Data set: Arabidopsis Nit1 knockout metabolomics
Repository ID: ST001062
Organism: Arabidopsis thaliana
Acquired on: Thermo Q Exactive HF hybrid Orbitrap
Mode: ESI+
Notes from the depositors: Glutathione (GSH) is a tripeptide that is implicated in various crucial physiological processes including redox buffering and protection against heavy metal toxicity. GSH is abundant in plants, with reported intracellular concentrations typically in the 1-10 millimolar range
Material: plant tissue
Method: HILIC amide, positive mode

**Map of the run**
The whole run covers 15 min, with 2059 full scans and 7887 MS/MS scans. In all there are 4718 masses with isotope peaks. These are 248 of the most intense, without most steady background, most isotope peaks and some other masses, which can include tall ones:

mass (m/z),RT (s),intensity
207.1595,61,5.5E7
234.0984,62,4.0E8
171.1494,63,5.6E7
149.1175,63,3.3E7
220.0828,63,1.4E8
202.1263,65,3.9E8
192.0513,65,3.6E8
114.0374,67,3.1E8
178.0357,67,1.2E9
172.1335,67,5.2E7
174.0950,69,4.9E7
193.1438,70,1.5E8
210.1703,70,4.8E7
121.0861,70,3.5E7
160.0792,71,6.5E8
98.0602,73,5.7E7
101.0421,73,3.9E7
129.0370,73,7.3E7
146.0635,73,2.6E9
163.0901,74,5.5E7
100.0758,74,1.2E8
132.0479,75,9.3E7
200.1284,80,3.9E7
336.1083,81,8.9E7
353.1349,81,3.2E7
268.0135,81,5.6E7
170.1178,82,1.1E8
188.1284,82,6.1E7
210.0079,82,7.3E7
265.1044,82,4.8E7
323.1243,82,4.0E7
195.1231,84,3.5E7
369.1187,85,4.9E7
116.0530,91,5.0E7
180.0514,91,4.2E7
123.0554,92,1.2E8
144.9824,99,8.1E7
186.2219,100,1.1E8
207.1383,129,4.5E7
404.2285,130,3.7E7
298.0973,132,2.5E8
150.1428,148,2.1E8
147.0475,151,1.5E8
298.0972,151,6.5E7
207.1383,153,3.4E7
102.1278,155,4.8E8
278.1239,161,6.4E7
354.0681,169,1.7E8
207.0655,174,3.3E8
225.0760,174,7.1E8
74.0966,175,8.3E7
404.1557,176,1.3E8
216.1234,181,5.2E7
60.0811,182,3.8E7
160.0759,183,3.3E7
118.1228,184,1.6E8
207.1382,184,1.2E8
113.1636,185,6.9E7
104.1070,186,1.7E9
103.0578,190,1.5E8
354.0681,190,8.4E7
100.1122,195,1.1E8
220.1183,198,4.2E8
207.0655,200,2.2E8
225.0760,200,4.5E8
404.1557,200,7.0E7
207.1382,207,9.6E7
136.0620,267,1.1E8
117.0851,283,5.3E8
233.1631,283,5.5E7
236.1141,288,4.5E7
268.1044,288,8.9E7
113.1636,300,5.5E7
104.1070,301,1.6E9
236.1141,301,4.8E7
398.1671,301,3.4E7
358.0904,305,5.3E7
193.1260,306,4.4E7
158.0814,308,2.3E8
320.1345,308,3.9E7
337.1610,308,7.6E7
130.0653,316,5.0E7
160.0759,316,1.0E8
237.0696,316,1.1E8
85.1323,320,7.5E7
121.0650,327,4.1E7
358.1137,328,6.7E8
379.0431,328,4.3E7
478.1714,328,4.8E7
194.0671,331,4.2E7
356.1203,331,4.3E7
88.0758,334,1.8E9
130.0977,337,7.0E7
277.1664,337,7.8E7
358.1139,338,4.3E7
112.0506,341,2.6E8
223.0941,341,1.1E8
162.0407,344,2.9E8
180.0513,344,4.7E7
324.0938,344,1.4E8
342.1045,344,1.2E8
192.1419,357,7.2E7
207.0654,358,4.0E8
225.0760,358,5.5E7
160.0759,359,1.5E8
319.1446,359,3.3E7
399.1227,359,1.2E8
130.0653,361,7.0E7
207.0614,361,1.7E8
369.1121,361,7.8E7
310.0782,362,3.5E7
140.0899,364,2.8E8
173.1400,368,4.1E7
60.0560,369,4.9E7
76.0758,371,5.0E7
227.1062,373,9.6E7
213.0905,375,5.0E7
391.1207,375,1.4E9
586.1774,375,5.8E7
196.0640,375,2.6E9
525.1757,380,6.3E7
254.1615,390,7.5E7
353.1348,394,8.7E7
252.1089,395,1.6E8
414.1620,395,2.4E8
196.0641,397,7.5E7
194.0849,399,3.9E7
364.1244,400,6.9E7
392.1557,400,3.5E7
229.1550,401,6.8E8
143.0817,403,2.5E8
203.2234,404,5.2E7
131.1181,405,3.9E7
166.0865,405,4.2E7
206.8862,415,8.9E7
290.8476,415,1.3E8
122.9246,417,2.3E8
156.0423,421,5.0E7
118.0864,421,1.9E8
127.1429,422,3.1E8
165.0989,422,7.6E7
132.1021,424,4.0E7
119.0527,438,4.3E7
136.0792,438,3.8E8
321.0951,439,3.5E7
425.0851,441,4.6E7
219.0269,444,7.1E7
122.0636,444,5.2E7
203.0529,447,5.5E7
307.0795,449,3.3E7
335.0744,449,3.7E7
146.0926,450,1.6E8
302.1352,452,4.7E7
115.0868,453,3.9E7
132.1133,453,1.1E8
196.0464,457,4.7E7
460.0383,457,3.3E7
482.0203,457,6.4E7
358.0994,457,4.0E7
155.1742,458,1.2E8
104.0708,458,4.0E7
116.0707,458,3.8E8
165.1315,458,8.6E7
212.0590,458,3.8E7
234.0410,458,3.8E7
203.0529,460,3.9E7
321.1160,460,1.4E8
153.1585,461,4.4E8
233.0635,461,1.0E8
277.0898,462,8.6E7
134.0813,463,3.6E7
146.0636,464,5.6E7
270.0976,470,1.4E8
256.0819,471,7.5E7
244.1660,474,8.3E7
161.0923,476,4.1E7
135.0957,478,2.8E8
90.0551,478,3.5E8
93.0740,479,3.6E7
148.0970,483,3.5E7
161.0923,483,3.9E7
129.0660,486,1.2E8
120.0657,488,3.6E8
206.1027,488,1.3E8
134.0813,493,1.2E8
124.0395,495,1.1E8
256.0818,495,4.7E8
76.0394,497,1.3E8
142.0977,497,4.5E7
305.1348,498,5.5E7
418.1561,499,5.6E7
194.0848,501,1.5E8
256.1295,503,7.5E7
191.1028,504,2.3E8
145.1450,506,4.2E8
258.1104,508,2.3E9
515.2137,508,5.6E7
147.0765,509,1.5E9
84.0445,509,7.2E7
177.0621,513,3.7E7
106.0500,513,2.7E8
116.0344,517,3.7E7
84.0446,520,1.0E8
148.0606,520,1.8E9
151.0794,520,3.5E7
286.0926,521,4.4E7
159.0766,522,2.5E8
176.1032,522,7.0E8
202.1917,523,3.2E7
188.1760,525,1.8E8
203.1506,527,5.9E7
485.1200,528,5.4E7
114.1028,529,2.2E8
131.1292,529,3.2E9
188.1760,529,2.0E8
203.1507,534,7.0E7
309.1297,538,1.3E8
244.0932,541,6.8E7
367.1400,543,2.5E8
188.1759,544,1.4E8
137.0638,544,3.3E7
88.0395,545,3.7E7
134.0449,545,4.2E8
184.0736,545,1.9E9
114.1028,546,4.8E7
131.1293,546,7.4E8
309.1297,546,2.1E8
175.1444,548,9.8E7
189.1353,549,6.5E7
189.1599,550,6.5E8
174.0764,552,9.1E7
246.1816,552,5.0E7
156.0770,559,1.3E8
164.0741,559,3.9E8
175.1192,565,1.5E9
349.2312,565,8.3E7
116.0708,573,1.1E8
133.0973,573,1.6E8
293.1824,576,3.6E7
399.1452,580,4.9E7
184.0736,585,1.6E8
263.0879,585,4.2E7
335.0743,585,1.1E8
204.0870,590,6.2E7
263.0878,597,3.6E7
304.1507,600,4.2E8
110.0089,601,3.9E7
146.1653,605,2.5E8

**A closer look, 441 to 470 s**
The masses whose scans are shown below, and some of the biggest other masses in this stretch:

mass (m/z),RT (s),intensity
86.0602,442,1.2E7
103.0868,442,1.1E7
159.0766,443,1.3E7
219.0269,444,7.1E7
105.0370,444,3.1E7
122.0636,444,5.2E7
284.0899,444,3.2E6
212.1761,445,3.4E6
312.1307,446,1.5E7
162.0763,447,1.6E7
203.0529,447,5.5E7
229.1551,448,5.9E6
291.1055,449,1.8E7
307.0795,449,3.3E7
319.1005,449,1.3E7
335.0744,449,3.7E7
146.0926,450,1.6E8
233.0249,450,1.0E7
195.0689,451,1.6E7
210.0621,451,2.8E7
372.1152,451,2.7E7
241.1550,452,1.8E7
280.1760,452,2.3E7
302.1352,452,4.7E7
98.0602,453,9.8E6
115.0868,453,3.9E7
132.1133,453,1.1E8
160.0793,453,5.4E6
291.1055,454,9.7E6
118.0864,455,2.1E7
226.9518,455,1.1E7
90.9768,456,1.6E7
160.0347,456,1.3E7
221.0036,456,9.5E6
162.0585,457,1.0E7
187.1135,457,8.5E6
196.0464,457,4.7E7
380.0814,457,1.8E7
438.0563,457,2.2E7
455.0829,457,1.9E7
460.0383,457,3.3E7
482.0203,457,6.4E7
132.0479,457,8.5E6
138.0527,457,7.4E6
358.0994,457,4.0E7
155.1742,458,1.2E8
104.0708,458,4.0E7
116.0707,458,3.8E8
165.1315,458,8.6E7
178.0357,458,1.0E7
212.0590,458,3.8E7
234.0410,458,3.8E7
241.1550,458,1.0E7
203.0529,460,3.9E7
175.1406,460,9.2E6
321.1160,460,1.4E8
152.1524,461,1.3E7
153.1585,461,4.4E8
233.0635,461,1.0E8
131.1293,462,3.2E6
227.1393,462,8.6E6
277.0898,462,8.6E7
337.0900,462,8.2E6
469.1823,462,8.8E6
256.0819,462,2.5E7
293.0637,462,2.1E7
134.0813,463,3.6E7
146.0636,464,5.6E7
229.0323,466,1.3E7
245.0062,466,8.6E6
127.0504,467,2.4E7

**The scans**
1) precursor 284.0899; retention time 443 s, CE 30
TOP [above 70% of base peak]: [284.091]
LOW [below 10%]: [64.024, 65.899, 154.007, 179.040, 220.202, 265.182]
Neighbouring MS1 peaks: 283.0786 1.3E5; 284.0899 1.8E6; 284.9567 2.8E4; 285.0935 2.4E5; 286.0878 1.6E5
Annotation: The ion is C11H19KNO5+. This ion alone may not settle the call.

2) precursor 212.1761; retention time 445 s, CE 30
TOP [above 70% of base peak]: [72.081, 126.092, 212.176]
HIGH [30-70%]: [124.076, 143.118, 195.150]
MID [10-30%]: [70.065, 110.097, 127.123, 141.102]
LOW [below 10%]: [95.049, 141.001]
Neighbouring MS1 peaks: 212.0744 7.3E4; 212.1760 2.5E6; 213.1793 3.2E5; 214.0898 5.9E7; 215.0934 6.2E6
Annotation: Ion C11H22N3O+, likely [M+H]+ of C11H21N3O; structure open.
Possible structures for C11H21N3O [M+H]+ (probability):
- C#CCC(=O)NCCCNCCCCN (in silico), p=0.14
- other, p=0.86
Peak assignments:
- 70.065 = C4H8N+
- 72.081 = C4H10N+
- 110.097 = C7H12N+
- 124.076 = C7H10NO+
- 126.092 = C7H12NO+
- 127.123 = C7H15N2+
- 141.102 = C7H13N2O+
- 143.118 = C7H15N2O+
- 195.150 = C11H19N2O+
- 212.176 = precursor

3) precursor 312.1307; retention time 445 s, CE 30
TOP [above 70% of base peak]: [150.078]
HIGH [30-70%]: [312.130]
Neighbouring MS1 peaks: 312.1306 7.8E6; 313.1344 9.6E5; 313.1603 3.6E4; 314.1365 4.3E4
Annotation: Ion C12H18N5O5+, likely [M+H]+ of C12H17N5O5; structure open.
Possible structures for C12H17N5O5 [M+H]+ (probability):
- CNc1ncnc2c1ncn2C1OC(CO)C(O)C(O)C1O, p=0.15
- other, p=0.85
Peak assignments:
- 150.078 = C6H8N5+
- 312.130 = precursor

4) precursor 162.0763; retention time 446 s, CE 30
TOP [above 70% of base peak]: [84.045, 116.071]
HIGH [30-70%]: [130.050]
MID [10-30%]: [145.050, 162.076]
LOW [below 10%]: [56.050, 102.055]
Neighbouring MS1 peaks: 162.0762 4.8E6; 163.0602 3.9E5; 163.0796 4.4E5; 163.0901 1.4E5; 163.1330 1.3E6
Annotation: [M+H]+ of Glutamic acid gamma methyl ester (C6H11NO4); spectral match. COC(=O)CCC(N)C(=O)O.
Peak assignments:
- 56.050 = C3H6N+
- 84.045 = C4H6NO+
- 102.055 = C4H8NO2+ from *CCC(N)C(=O)O
- 116.071 = C5H10NO2+
- 130.050 = C5H8NO3+
- 145.050 = C6H9O4+
- 162.076 = precursor

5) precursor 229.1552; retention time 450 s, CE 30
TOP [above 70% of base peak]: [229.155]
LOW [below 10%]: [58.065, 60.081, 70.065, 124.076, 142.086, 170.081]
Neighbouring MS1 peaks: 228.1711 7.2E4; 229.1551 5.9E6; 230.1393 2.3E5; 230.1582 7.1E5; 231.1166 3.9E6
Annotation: Likely Tmap, CC(C(=O)N1CCCC1C(=O)[O-])[N+](C)(C)C (C11H21N2O3, [M]+).
Possible structures for C11H20N2O3 [M]+ (probability):
- Tmap, CC(C(=O)N1CCCC1C(=O)[O-])[N+](C)(C)C, p=0.71
- other, p=0.29
Peak assignments:
- 58.065 = C3H8N+
- 60.081 = C3H10N+ protonated trimethylamine
- 70.065 = C4H8N+ pyrrolinium (proline/pyrrolidine immonium)
- 124.076 = C7H10NO+
- 142.086 = C7H12NO2+
- 170.081 = C8H12NO3+
- 229.155 = precursor

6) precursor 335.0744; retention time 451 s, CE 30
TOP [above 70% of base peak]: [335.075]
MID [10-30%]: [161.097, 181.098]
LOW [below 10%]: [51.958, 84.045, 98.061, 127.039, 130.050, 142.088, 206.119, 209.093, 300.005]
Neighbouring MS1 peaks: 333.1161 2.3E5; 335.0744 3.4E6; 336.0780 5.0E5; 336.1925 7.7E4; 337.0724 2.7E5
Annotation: The ion is C11H20KO9+. This ion alone may not settle the call.

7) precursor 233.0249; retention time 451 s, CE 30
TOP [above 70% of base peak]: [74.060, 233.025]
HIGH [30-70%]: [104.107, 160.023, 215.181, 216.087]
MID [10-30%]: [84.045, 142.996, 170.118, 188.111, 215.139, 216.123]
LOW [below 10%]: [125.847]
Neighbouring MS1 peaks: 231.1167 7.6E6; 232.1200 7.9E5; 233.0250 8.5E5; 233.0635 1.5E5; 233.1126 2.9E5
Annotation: Unknown.

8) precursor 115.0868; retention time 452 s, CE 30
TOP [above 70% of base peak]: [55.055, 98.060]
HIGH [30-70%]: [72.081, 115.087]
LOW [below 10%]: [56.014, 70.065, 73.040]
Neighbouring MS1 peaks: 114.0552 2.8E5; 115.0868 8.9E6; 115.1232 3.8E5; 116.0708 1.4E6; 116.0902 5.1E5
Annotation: The ion is C5H11N2O+.
Peak assignments:
- 55.055 = C4H7+
- 56.014 = C2H2NO+
- 70.065 = C4H8N+
- 72.081 = C4H10N+
- 73.040 = C2H5N2O+
- 98.060 = C5H8NO+
- 115.087 = precursor

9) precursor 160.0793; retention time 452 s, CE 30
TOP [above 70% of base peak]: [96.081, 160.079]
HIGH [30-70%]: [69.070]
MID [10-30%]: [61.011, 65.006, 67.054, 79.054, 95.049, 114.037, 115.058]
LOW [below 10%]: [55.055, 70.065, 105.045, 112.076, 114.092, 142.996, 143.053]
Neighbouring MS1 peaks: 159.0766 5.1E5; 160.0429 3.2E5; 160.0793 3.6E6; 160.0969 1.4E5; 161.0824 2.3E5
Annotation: Ion C7H14NOS+, likely [M+H]+ of C7H13NOS; structure open.
Possible structures for C7H13NOS [M+H]+ (probability):
- 6-methylsulfinylhexanenitrile, C[S+]([O-])CCCCCC#N, p=0.41
- 6-(methylthio)hexanenitrile oxide, CSCCCCCC#[N+][O-], p=0.09
- other, p=0.50
Peak assignments:
- 55.055 = C4H7+
- 61.011 = C2H5S+
- 65.006 = CH5OS+
- 67.054 = C5H7+
- 69.070 = C5H9+
- 70.065 = C4H8N+
- 79.054 = C6H7+
- 95.049 = C6H7O+
- 96.081 = C6H10N+
- 114.037 = C5H8NS+
- 115.058 = C6H11S+
- 160.079 = precursor

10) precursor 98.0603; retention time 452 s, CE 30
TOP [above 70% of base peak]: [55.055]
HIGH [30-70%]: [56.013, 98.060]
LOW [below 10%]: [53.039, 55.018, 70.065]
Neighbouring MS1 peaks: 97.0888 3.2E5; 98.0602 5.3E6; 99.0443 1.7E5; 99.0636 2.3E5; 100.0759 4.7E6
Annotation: Comes out with scan 8, and together they fit one molecule, C5H10N2O, as [M+H]+ there and [M+H-NH3]+ here. That would make the ion C5H8NO+.
Peak assignments:
- 55.018 = C3H3O+
- 55.055 = C4H7+
- 56.013 = C2H2NO+
- 70.065 = C4H8N+
- 98.060 = precursor

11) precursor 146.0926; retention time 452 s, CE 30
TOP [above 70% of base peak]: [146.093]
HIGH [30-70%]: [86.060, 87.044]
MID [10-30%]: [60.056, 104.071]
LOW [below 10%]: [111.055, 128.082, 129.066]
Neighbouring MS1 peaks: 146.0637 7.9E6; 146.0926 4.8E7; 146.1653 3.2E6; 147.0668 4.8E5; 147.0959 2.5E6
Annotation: C5H11N3O2, seen as [M+H]+. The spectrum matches 4-guanidinobutanoic acid, C(=O)(O)CCCN=C(N)N (MSI level 2).
Peak assignments:
- 86.060 = C4H8NO+
- 87.044 = C4H7O2+ from *CCCC(=O)O
- 104.071 = C4H10NO2+
- 111.055 = C5H7N2O+
- 128.082 = C5H10N3O+
- 129.066 = C5H9N2O2+
- 146.093 = precursor

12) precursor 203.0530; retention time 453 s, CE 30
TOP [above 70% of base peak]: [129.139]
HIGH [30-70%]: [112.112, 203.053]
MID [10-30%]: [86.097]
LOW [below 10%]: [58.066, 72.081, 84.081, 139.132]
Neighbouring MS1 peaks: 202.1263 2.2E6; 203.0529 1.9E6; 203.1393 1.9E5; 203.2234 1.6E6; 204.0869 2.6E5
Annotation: Unassigned. The spectrum may be mixed.

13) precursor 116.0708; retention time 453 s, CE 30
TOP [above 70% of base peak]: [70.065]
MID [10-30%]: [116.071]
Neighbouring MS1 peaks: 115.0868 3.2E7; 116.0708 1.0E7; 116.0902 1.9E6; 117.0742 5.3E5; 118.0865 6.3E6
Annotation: The ion is C5H10NO2+. Class: Carboxylic acids and derivatives. May be an in-source fragment.
Peak assignments:
- 70.065 = C4H8N+
- 116.071 = precursor

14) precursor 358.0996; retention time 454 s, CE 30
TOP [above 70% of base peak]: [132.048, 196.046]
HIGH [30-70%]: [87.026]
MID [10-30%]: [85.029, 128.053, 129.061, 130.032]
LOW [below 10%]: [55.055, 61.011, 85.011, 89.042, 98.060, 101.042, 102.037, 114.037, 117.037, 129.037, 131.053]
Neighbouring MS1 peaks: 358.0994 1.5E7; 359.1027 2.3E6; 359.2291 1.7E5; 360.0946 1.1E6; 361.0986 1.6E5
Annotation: Tentatively CS(=O)CCCCC(=NO)SC1OC(CO)C(O)C(O)C1O or a related isomer (C12H23NO7S2, [M+H]+).
Possible structures for C12H23NO7S2 [M+H]+ (probability):
- CS(=O)CCCCC(=NO)SC1OC(CO)C(O)C(O)C1O, p=0.40
- other, p=0.60
Peak assignments:
- 55.055 = C4H7+
- 61.011 = C2H5S+
- 85.011 = C4H5S+
- 85.029 = C4H5O2+
- 87.026 = C4H7S+
- 89.042 = C4H9S+
- 98.060 = C5H8NO+
- 101.042 = C5H9S+
- 102.037 = C4H8NS+
- 114.037 = C5H8NS+
- 117.037 = C5H9OS+
- 128.053 = C6H10NS+
- 129.037 = C6H9OS+
- 130.032 = C5H8NOS+
- 131.053 = C6H11OS+
- 132.048 = C5H10NOS+
- 196.046 = C6H14NO2S2+

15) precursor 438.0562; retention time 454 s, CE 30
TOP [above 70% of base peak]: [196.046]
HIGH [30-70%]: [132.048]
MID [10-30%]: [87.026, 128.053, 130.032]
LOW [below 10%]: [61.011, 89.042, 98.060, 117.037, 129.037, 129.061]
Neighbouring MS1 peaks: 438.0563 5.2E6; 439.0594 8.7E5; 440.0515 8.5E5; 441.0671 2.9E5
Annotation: C12H23NO10S3, seen as [M+H]+. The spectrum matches Glucoraphanin, CS(=O)CCCCC(=NOS(=O)(=O)O)SC1OC(CO)C(O)C(O)C1O (MSI level 2).
Peak assignments:
- 61.011 = C2H5S+
- 87.026 = C4H7S+
- 89.042 = C4H9S+
- 98.060 = C5H8NO+
- 117.037 = C5H9OS+
- 128.053 = C6H10NS+
- 129.037 = C6H9OS+
- 130.032 = C5H8NOS+
- 132.048 = C5H10NOS+

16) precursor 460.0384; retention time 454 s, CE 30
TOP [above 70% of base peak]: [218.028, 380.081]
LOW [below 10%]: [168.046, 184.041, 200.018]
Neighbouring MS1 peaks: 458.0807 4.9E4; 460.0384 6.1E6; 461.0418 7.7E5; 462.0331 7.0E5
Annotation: Comes out with scan 15, and the two masses fit one molecule, C12H23NO10S3, as [M+H]+ there and [M+Na]+ here. Likely Glucoraphanin, C[S+]([O-])CCCCC(=NOS(=O)(=O)O)SC1OC(CO)C(O)C(O)C1O (C12H23NO10S3, [M+Na]+).
Possible structures for C12H23NO10S3 [M+Na]+ (probability):
- Glucoraphanin, C[S+]([O-])CCCCC(=NOS(=O)(=O)O)SC1OC(CO)C(O)C(O)C1O, p=0.82
- other, p=0.18
Peak assignments:
- 380.081 = C12H23NNaO7S2+

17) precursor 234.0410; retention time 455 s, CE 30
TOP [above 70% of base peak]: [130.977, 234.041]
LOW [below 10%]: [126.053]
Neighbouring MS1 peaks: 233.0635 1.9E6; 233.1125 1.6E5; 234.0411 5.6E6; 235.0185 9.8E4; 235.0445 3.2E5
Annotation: Tentative composition C6H13NNaO5S+.
Possible structures for C6H13NO5S [M+Na]+ (probability):
- C[N+](C)(CCS(=O)(=O)O)CC(=O)[O-] (in silico), p=0.15
- other, p=0.85
Peak assignments:
- 126.053 = C4H9NNaO2+
- 130.977 = C2H4NaO3S+
- 234.041 = precursor

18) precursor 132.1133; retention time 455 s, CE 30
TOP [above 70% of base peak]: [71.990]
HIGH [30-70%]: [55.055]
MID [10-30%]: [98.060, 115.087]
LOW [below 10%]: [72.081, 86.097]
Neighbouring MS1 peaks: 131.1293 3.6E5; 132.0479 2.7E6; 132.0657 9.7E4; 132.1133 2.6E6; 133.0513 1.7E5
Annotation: Appears at about the same time as scan 8, and together they fit one molecule, C5H10N2O, as [M+H]+ there and [M+NH4]+ here. The ion is then C5H14N3O+.

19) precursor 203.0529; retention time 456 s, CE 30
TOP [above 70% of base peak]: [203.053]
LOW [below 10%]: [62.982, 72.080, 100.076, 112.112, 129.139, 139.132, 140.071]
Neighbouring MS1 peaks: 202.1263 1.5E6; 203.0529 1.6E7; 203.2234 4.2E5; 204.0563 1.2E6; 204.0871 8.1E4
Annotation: Tentative composition C6H12NaO6+. This scan alone may not settle the call.

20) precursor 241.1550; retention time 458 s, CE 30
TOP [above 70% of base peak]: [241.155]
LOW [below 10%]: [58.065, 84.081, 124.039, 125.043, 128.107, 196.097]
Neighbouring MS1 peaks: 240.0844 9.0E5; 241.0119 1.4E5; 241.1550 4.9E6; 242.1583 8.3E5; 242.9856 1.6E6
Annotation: Tentative composition C12H21N2O3+.
Peak assignments:
- 58.065 = C3H8N+
- 84.081 = C5H10N+
- 124.039 = C6H6NO2+
- 128.107 = C7H14NO+
- 196.097 = C10H14NO3+
- 241.155 = precursor

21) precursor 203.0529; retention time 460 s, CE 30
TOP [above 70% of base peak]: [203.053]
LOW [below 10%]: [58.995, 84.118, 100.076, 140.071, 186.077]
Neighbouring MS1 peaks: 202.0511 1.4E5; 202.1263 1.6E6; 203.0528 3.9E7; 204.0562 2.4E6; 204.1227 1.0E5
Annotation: Tentative composition C6H12NaO6+. This scan alone may not settle the call.

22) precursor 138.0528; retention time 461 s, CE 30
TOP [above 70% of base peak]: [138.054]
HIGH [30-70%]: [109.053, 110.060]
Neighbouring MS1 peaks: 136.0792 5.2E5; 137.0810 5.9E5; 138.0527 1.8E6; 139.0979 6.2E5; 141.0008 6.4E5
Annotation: The ion is C5H9NNaO2+. This ion alone may not settle the call.

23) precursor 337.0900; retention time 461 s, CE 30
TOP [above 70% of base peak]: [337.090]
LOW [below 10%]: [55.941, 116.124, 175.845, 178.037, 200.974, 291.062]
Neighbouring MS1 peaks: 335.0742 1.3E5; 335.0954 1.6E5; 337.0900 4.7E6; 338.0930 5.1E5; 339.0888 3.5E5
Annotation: The ion is C11H22KO9+. This ion alone may not settle the call.

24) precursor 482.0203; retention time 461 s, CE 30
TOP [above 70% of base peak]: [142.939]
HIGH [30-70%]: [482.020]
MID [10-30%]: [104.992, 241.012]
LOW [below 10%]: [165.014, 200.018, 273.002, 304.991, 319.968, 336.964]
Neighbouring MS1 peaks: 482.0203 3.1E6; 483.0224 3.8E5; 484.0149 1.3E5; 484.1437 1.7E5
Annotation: Appears at about the same time as scan 15, and together they fit one molecule, C12H23NO10S3, as [M+H]+ there and [M+2Na-H]+ here. From this scan alone: Not annotated.

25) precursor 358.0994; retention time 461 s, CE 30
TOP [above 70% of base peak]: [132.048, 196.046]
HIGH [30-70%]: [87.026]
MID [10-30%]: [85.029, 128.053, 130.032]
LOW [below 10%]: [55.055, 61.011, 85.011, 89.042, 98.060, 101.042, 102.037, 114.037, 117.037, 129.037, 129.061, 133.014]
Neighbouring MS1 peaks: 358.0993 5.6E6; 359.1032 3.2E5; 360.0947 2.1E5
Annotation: Tentatively CS(=O)CCCCC(=NO)SC1OC(CO)C(O)C(O)C1O or a related isomer (C12H23NO7S2, [M+H]+).
Possible structures for C12H23NO7S2 [M+H]+ (probability):
- CS(=O)CCCCC(=NO)SC1OC(CO)C(O)C(O)C1O, p=0.40
- other, p=0.60
Peak assignments:
- 55.055 = C4H7+
- 61.011 = C2H5S+
- 85.011 = C4H5S+
- 85.029 = C4H5O2+
- 87.026 = C4H7S+
- 89.042 = C4H9S+
- 98.060 = C5H8NO+
- 101.042 = C5H9S+
- 102.037 = C4H8NS+
- 114.037 = C5H8NS+
- 117.037 = C5H9OS+
- 128.053 = C6H10NS+
- 129.037 = C6H9OS+
- 130.032 = C5H8NOS+
- 132.048 = C5H10NOS+
- 133.014 = C5H9S2+
- 196.046 = C6H14NO2S2+

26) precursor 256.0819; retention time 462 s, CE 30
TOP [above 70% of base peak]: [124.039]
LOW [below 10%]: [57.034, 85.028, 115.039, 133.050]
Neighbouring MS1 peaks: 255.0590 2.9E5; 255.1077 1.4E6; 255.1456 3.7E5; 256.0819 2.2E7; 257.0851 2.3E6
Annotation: Likely ribosylnicotinic acid, O=C([O-])c1ccc[n+](C2OC(CO)C(O)C2O)c1 (C11H14NO6, [M]+).
Possible structures for C11H13NO6 [M]+ (probability):
- ribosylnicotinic acid, O=C([O-])c1ccc[n+](C2OC(CO)C(O)C2O)c1, p=0.83
- other, p=0.17
Peak assignments:
- 124.039 = C6H6NO2+ from *[n+]1cccc(C(=O)[O-])c1
- 133.050 = C5H9O4+ from *C1OC(CO)C(O)C1O

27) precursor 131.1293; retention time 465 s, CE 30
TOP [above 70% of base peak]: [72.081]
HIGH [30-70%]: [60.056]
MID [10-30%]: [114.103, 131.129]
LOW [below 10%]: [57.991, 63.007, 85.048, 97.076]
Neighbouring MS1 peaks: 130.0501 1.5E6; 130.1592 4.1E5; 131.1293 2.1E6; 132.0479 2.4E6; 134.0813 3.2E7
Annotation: Likely Agmatine, N=C(N)NCCCCN or a close isomer (C5H14N4, [M+H]+). Class: Organonitrogen compounds.
Possible structures for C5H14N4 [M+H]+ (probability):
- Agmatine, N=C(N)NCCCCN, p=0.44
- other, p=0.56
Peak assignments:
- 72.081 = C4H10N+
- 114.103 = C5H12N3+
- 131.129 = precursor

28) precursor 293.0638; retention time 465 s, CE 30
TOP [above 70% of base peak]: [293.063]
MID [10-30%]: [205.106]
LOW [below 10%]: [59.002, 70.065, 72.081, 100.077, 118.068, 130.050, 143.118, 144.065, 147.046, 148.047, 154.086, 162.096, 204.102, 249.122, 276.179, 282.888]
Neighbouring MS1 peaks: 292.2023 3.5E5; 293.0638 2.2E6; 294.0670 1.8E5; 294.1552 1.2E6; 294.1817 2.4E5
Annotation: Low-mass fragments fit 130.050 C5H8NO3+, 72.081 C4H10N+, 70.065 C4H8N+. Possible markers: 70.065 (proline immonium).

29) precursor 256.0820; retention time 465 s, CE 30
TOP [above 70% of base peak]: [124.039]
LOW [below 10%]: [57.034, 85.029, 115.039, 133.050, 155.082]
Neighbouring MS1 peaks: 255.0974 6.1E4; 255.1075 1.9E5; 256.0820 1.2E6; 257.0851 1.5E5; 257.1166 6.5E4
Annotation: Tentatively ribosylnicotinic acid, O=C([O-])c1ccc[n+](C2OC(CO)C(O)C2O)c1 (C11H13NO6, [M+H]+).
Possible structures for C11H13NO6 [M+H]+ (probability):
- ribosylnicotinic acid, O=C([O-])c1ccc[n+](C2OC(CO)C(O)C2O)c1, p=0.69
- O=C([O-])c1ccc[n+](C2OCC(O)C(O)C2O)c1, p=0.06
- other, p=0.25
Peak assignments:
- 57.034 = C3H5O+
- 115.039 = C5H7O3+
- 124.039 = C6H6NO2+
- 133.050 = C5H9O4+

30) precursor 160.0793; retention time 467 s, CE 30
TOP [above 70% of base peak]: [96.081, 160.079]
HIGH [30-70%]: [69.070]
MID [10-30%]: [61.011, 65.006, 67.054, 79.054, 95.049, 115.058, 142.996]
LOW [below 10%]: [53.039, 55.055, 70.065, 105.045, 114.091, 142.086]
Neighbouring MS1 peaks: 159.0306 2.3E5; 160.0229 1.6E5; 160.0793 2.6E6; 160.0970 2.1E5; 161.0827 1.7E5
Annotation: Tentatively 6-methylsulfinylhexanenitrile, C[S+]([O-])CCCCCC#N (C7H13NOS, [M+H]+).
Possible structures for C7H13NOS [M+H]+ (probability):
- 6-methylsulfinylhexanenitrile, C[S+]([O-])CCCCCC#N, p=0.50
- 6-(methylthio)hexanenitrile oxide, CSCCCCCC#[N+][O-], p=0.07
- other, p=0.43
Peak assignments:
- 55.055 = C4H7+
- 61.011 = C2H5S+
- 65.006 = CH5OS+
- 67.054 = C5H7+
- 69.070 = C5H9+
- 70.065 = C4H8N+
- 79.054 = C6H7+
- 95.049 = C6H7O+
- 96.081 = C6H10N+
- 114.091 = C6H12NO+
- 115.058 = C6H11S+
- 160.079 = precursor

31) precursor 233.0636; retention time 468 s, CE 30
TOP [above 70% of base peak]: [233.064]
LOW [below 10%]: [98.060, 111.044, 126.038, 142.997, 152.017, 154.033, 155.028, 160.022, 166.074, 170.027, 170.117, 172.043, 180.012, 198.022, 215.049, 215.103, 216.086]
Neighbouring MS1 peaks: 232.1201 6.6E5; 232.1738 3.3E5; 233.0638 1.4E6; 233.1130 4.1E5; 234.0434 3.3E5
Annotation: The ion is C7H14NaO7+. This ion alone may not settle the call.

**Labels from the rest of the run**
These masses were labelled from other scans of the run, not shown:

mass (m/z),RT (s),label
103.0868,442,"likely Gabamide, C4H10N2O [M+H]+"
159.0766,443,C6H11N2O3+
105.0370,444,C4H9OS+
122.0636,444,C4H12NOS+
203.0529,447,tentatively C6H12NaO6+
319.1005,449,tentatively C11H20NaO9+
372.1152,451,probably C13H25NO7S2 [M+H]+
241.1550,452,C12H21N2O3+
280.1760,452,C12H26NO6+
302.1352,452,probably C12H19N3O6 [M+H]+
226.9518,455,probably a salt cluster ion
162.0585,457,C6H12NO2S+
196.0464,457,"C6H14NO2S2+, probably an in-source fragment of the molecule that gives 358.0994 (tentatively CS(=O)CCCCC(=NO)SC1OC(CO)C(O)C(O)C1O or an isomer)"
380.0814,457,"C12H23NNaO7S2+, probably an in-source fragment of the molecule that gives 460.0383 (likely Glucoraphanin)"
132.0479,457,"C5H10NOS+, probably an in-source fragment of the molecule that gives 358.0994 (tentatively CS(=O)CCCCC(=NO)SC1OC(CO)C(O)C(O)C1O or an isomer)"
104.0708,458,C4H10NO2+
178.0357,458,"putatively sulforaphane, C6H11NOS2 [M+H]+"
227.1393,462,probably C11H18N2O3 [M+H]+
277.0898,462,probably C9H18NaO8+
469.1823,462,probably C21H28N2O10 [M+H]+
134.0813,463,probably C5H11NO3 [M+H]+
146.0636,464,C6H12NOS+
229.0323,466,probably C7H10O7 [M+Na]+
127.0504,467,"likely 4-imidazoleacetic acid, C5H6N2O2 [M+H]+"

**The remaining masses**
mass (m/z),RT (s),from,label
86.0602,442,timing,probably [M+H-NH3]+ of the molecule that gives 103.0868 (likely Gabamide)
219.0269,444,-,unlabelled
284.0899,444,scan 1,probably C11H19KNO5+
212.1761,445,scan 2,probably C11H21N3O [M+H]+
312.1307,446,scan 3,probably C12H17N5O5 [M+H]+
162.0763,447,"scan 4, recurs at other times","putatively Glutamic acid gamma methyl ester, C6H11NO4 [M+H]+ (perhaps background, or a peak's tail)"
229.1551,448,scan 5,"likely Tmap, C11H21N2O3 [M]+"
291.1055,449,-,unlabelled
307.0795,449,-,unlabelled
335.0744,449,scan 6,probably C11H20KO9+
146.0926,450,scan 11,"putatively 4-guanidinobutanoic acid, C5H11N3O2 [M+H]+"
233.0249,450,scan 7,unlabelled
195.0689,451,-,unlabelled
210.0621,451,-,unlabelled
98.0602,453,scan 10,C5H8NO+
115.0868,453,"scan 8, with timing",probably [M+H-NH3]+ of the molecule that gives 132.1133 (C5H13N3O)
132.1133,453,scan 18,probably C5H13N3O [M+H]+ (the spectrum may be mixed)
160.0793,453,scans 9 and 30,"tentatively 6-methylsulfinylhexanenitrile, C7H13NOS [M+H]+"
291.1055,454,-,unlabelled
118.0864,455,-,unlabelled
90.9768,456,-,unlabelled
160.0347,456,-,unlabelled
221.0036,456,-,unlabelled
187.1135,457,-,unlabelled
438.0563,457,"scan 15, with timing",probably [M+H]+ of the molecule that gives 460.0383 (likely Glucoraphanin)
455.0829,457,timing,probably [M+NH4]+ of the molecule that gives 460.0383 (likely Glucoraphanin)
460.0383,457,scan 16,"likely Glucoraphanin, C12H23NO10S3 [M+Na]+"
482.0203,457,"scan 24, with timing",probably [M+2Na-H]+ of the molecule that gives 460.0383 (likely Glucoraphanin)
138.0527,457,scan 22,probably C5H9NNaO2+
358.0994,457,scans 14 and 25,"tentatively CS(=O)CCCCC(=NO)SC1OC(CO)C(O)C(O)C1O or an isomer, C12H23NO7S2 [M+H]+"
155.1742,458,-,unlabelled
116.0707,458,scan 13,C5H10NO2+
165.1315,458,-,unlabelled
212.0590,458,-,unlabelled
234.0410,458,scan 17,tentatively C6H13NNaO5S+
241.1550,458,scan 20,tentatively C12H21N2O3+
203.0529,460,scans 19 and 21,tentatively C6H12NaO6+
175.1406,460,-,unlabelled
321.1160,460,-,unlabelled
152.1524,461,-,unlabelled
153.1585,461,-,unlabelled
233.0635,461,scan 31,probably C7H14NaO7+
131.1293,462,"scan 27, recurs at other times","likely Agmatine or an isomer, C5H14N4 [M+H]+ (perhaps background, or a peak's tail)"
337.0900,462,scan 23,probably C11H22KO9+
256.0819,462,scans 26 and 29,"likely ribosylnicotinic acid, C11H14NO6 [M]+"
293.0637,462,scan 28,unlabelled
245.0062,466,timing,probably [M+K]+ of the molecule that gives 229.0323 (C7H10O7)

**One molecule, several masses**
- At 442 s, 2 masses probably come from one molecule, likely Gabamide (C4H10N2O): 103.0868 [M+H]+ and 86.0602 [M+H-NH3]+.
- At 453 s, 2 masses probably come from one molecule, C5H13N3O: 132.1133 [M+H]+ and 115.0868 [M+H-NH3]+.
- At 457 s, 5 masses probably come from one molecule, likely Glucoraphanin (C12H23NO10S3): 460.0383 [M+Na]+, 438.0563 [M+H]+, 455.0829 [M+NH4]+, 482.0203 [M+2Na-H]+ and 380.0814 fragment.
- At 457 s, 3 masses probably come from one molecule, tentatively CS(=O)CCCCC(=NO)SC1OC(CO)C(O)C(O)C1O or an isomer (C12H23NO7S2): 358.0994 [M+H]+, 132.0479 fragment and 196.0464 fragment.
- At 466 s, 2 masses probably come from one molecule, C7H10O7: 229.0323 [M+Na]+ and 245.0062 [M+K]+.